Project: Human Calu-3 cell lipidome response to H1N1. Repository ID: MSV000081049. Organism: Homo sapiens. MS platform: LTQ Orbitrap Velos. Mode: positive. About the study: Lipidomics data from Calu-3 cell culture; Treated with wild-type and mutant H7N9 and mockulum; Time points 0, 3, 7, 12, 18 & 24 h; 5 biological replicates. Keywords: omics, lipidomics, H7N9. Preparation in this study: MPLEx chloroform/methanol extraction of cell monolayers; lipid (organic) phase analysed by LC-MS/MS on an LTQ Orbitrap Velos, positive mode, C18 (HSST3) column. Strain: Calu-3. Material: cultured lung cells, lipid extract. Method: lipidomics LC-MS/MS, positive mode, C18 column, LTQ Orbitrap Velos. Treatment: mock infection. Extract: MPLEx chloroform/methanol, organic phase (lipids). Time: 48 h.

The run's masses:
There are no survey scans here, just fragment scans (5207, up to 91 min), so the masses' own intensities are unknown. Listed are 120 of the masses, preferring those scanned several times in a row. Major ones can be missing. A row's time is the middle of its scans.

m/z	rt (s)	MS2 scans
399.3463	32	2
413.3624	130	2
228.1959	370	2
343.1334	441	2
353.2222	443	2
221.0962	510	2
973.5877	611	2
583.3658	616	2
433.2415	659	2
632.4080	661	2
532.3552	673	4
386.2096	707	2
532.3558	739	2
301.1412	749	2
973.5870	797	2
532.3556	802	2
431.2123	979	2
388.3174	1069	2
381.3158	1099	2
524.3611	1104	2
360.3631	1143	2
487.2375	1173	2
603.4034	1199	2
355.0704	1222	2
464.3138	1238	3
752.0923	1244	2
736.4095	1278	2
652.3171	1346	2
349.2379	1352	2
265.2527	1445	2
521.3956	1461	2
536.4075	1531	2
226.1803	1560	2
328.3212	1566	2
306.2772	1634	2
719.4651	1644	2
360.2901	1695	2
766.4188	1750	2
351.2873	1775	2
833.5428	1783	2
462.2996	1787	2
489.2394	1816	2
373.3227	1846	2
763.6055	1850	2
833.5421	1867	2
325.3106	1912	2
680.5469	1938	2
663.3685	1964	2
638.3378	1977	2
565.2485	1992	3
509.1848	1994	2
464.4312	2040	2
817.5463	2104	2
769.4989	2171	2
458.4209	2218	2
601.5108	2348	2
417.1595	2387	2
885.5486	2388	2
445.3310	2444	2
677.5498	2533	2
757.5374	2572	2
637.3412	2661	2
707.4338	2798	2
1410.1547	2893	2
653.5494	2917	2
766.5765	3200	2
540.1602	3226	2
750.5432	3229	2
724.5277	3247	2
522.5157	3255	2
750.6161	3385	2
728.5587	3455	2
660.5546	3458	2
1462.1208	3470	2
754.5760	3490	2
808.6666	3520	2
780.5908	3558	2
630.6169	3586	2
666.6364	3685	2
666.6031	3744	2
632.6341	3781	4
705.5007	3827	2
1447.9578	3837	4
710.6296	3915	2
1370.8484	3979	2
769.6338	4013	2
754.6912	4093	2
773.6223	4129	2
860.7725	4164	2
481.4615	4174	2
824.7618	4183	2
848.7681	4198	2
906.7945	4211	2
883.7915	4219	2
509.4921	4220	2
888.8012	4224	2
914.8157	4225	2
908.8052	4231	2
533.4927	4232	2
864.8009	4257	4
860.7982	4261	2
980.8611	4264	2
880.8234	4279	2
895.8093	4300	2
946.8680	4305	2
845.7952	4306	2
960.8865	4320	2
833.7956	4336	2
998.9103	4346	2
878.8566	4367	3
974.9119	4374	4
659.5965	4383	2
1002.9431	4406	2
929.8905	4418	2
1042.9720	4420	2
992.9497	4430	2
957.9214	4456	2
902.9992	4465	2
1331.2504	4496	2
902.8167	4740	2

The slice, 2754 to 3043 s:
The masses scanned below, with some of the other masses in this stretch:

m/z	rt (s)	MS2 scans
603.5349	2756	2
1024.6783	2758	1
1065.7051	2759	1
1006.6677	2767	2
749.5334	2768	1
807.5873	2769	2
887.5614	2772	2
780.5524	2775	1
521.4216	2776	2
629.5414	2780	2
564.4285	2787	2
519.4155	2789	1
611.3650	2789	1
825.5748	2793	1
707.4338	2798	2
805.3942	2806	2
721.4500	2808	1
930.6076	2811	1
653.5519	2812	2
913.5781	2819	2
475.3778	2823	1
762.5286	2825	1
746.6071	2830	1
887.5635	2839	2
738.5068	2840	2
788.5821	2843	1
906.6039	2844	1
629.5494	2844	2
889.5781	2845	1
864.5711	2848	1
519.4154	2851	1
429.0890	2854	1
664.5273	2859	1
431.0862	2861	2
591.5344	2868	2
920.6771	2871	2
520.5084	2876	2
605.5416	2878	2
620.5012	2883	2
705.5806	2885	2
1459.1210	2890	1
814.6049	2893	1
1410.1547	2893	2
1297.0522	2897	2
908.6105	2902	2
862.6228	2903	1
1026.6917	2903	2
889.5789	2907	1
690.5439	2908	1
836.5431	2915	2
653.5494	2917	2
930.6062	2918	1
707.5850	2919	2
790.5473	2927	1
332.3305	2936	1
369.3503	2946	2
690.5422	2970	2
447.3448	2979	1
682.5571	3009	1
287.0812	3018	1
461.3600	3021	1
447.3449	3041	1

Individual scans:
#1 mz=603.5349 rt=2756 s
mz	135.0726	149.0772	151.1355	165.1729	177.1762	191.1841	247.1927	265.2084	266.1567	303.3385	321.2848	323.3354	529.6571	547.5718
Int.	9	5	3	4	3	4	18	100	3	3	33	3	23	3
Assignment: The ion is C39H71O4+. This scan alone may not settle the call.

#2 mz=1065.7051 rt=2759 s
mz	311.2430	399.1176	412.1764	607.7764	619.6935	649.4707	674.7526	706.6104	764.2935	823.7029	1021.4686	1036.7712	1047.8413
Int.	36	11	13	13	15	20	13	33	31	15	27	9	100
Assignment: Tentative composition C54H101N2O18+. Another ion of the same compound would help confirm this.

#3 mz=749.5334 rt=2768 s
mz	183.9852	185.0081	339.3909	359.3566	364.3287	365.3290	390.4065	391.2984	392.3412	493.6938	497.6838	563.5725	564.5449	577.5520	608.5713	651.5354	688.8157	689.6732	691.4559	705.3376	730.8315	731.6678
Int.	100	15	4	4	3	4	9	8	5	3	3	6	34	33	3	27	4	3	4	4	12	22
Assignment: Tentative composition C40H78O10P+. Another ion of the same compound would help confirm this.

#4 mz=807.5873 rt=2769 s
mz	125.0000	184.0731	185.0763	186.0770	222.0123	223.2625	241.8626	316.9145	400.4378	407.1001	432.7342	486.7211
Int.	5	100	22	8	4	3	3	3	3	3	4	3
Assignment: Probably PC 34:2;O2, C42H80NO10P, as [M+NH4]+.
Annotated peaks: 184.0731: C5H15NO4P+ | 125.0000: C2H6O4P+

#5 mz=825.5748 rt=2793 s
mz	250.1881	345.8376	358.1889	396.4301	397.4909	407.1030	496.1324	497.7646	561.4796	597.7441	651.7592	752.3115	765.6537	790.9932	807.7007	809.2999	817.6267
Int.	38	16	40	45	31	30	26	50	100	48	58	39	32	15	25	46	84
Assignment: Tentative composition C45H82N2O9P+. This scan alone may not settle the call.

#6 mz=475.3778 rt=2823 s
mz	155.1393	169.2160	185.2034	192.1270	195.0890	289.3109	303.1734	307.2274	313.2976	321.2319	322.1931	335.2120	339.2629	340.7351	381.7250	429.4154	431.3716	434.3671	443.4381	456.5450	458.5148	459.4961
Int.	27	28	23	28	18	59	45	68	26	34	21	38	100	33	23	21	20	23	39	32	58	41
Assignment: Tentative composition C30H51O4+. This scan alone may not settle the call.

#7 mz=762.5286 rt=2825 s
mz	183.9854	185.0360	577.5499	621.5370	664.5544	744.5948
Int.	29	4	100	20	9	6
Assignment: The ion is C40H77NO10P+. Likely class: Glycerophospholipids. This scan alone may not settle the call.
Annotated peaks: 621.5370: C39H74O3P+ (CH3NO7 lost)

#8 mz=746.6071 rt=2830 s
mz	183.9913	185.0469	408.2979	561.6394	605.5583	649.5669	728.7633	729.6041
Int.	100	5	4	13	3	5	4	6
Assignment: Tentative composition C42H85NO7P+.
Annotated peaks: 649.5669: C41H78O3P+ | 183.9913: C7H5O4P+•

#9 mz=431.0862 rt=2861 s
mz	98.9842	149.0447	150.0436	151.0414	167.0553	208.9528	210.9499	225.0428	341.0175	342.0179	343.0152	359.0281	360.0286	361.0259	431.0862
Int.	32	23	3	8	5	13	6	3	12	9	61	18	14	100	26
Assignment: Likely metal adduct ion.

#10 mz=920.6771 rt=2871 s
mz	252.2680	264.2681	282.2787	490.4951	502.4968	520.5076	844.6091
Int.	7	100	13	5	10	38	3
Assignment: Likely formula C48H90N2O13 ([M+NH4]+, ion C48H94N3O13+).
Possible structures for C48H90N2O13 [M+NH4]+ (probability): CCCCCCCCCCCCCC=CC(O)C(COC1OC(CO)C(OC2OC(CO)C(O)C(O)C2NC(C)=O)C(O)C1O)NC(=O)CCCCCCCCCCCCCCC (in silico): 0.09 | CCCCCCCCCCCCCC=CC(O)C(COC1OC(CO)C(OC2OC(CO)C(O)C(O)C2O)C(O)C1NC(C)=O)NC(=O)CCCCCCCCCCCCCCC: 0.03 | something else: 0.88
Annotated peaks: 520.5076: C34H66NO2+ | 502.4968: C34H64NO+ | 282.2787: C18H36NO+ | 264.2681: C18H34N+ | 252.2680: C17H34N+

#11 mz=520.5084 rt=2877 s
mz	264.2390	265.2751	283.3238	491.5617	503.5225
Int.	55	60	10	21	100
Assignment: The ion is C34H66NO2+. This scan alone may not settle the call. Some main peaks are unassigned, so the spectrum may be mixed.

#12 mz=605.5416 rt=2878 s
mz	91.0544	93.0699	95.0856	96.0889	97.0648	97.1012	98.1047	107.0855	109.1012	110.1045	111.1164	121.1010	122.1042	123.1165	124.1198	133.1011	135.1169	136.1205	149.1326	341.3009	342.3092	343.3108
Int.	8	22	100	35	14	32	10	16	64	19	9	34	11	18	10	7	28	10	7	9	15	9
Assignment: Tentative composition C39H71O4+.

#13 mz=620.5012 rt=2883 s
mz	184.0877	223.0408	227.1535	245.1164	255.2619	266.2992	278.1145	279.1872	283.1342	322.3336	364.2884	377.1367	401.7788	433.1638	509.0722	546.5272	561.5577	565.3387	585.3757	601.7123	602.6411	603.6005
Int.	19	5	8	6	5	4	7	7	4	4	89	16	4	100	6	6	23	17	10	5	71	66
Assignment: The ion is C34H71NO6P+. This scan alone may not settle the call. Some main peaks are unassigned, so the spectrum may be mixed.

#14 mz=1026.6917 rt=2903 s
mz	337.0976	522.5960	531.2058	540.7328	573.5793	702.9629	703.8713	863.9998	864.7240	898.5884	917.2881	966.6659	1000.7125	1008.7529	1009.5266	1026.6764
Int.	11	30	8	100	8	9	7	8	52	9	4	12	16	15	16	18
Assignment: Tentative composition C52H100NO18+. This scan alone may not settle the call. Some main peaks are unassigned, so the spectrum may be mixed.

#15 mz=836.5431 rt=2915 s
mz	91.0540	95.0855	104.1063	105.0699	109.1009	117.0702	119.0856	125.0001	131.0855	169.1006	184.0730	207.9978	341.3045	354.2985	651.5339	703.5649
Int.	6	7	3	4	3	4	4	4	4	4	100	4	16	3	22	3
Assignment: Likely formula C46H78NO10P ([M+H]+, ion C46H79NO10P+). Likely class: Glycerophospholipids.
Annotated peaks: 341.3045: C21H41O3+ | 184.0730: C5H15NO4P+ | 131.0855: C10H11+ | 105.0699: C8H9+ | 95.0855: C7H11+ | 91.0540: C7H7+

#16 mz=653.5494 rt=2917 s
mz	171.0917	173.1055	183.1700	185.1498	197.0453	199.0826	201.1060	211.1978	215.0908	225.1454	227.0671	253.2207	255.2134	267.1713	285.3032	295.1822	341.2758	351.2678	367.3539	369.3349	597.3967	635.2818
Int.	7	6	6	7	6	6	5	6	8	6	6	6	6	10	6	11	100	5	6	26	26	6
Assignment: The ion is C43H73O4+. This scan alone may not settle the call.

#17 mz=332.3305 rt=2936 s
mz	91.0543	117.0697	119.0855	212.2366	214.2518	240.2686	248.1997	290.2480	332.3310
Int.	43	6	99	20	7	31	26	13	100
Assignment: Tentative composition C23H42N+.
Possible structures for C23H42N [M]+ (probability): dodecyl-[(4-ethylphenyl)methyl]-dimethylazanium, CCCCCCCCCCCC[N+](C)(C)Cc1ccc(CC)cc1: 0.27 | Benzyl-dimethyl-tetradecylammonium, CCCCCCCCCCCCCC[N+](C)(C)Cc1ccccc1: 0.08 | dodecyl-dimethyl-(1-phenylpropan-2-yl)azanium, CCCCCCCCCCCC[N+](C)(C)C(C)Cc1ccccc1: 0.06 | something else: 0.59
Annotated peaks: 332.3310: precursor | 240.2686: C16H34N+ (C7H8 lost) | 214.2518: C14H32N+ (C9H10 lost) | 212.2366: C14H30N+ (C9H12 lost) | 119.0855: C9H11+ | 117.0697: C9H9+ | 91.0543: C7H7+

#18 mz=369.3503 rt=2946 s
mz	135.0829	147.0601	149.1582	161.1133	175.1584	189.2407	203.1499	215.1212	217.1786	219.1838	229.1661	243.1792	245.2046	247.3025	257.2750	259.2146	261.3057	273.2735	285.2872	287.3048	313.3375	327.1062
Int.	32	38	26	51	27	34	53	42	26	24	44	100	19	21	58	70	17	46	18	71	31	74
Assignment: The ion is C27H45+. This scan alone may not settle the call. Some main peaks are unassigned, so the spectrum may be mixed.

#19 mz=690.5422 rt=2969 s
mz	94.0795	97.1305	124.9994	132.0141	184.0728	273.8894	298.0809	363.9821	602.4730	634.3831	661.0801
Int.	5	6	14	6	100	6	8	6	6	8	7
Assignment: Level 3: PC O-30:1 | C38H76NO7P | [M+H]+. Sum composition; the individual chains are not resolved.
Annotated peaks: 184.0728: C5H15NO4P+ | 124.9994: C2H6O4P+

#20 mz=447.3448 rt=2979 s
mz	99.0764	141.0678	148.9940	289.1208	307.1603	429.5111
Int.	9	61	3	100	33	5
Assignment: Tentative composition C26H48NaO4+. Some main peaks are unassigned, so the spectrum may be mixed.

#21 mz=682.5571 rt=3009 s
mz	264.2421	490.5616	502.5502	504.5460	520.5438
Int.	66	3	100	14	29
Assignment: Likely inorganic or metal-containing ion.

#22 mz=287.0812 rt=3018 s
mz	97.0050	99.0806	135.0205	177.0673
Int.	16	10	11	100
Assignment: Likely CCC1(COP(C)(=O)OC)COP(C)(=O)OC1 (C9H20O6P2, [M+H]+).
Possible structures for C9H20O6P2 [M+H]+ (probability): CCC1(COP(C)(=O)OC)COP(C)(=O)OC1: 0.78 | something else: 0.22
Annotated peaks: 177.0673: C7H14O3P+ from *CC1(CC)COP(C)(=O)OC1 | 135.0205: C4H8O3P+ (C5H13O3P lost) | 99.0806: C6H11O+ (C3H10O5P2 lost) | 97.0050: CH6O3P+ (C8H15O3P lost)

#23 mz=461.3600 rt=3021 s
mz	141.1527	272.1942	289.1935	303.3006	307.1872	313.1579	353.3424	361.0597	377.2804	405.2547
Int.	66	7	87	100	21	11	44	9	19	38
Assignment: Tentative composition C29H49O4+. This scan alone may not settle the call. Some main peaks are unassigned, so the spectrum may be mixed.

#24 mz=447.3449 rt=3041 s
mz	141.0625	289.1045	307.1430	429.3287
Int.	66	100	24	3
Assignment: Tentative composition C28H47O4+. This scan alone may not settle the call. Some main peaks are unassigned, so the spectrum may be mixed.

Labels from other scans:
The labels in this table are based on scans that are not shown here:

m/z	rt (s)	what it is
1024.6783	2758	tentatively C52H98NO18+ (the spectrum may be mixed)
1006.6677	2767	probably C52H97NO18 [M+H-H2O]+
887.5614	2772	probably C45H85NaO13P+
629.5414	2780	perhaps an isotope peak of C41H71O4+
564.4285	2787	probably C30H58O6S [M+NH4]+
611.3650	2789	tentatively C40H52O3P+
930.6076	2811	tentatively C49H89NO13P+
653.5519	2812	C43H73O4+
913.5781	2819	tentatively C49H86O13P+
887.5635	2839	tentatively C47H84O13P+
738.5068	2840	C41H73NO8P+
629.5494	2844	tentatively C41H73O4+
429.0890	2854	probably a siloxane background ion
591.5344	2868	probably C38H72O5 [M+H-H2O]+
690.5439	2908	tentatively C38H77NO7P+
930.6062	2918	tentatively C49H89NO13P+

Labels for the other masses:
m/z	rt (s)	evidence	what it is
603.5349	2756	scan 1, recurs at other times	probably C39H71O4+ (perhaps background, or a peak's tail)
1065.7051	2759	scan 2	tentatively C54H101N2O18+
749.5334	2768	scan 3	tentatively C40H78O10P+
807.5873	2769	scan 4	likely PC 34:2;O2, C42H80NO10P [M+NH4]+
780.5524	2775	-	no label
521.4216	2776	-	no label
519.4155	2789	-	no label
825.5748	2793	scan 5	tentatively C45H82N2O9P+
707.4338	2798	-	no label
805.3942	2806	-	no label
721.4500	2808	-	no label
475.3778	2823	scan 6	tentatively C30H51O4+
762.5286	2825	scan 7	probably C40H77NO10P+
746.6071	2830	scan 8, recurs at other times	tentatively C42H85NO7P+ (perhaps background, or a peak's tail)
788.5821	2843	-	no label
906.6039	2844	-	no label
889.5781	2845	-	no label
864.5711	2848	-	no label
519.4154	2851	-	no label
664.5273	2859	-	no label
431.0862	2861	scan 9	probably a metal adduct ion
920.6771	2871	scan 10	probably C48H90N2O13 [M+NH4]+
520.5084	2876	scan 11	probably C34H66NO2+ (the spectrum may be mixed)
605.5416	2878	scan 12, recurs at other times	perhaps an isotope peak of C39H71O4+ (perhaps background, or a peak's tail)
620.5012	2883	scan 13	probably C34H71NO6P+ (the spectrum may be mixed)
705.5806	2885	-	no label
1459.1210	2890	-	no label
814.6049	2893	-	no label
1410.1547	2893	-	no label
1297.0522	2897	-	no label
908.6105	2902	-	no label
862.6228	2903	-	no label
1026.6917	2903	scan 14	tentatively C52H100NO18+ (the spectrum may be mixed)
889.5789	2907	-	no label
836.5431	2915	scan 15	probably C46H78NO10P [M+H]+
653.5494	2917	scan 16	probably C43H73O4+
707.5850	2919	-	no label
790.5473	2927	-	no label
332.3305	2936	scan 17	tentatively C23H42N+
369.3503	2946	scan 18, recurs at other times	probably C27H45+ (the spectrum may be mixed) (perhaps background, or a peak's tail)
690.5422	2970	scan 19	PC O-30:1, C38H76NO7P [M+H]+
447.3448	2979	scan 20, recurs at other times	tentatively C26H48NaO4+ (the spectrum may be mixed) (perhaps background, or a peak's tail)
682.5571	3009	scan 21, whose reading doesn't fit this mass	no label
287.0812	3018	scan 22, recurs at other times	likely CCC1(COP(C)(=O)OC)COP(C)(=O)OC1, C9H20O6P2 [M+H]+, usually a lab contaminant (perhaps background, or a peak's tail)
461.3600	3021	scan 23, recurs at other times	tentatively C29H49O4+ (the spectrum may be mixed) (perhaps background, or a peak's tail)
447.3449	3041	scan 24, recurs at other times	tentatively C28H47O4+ (the spectrum may be mixed) (perhaps background, or a peak's tail)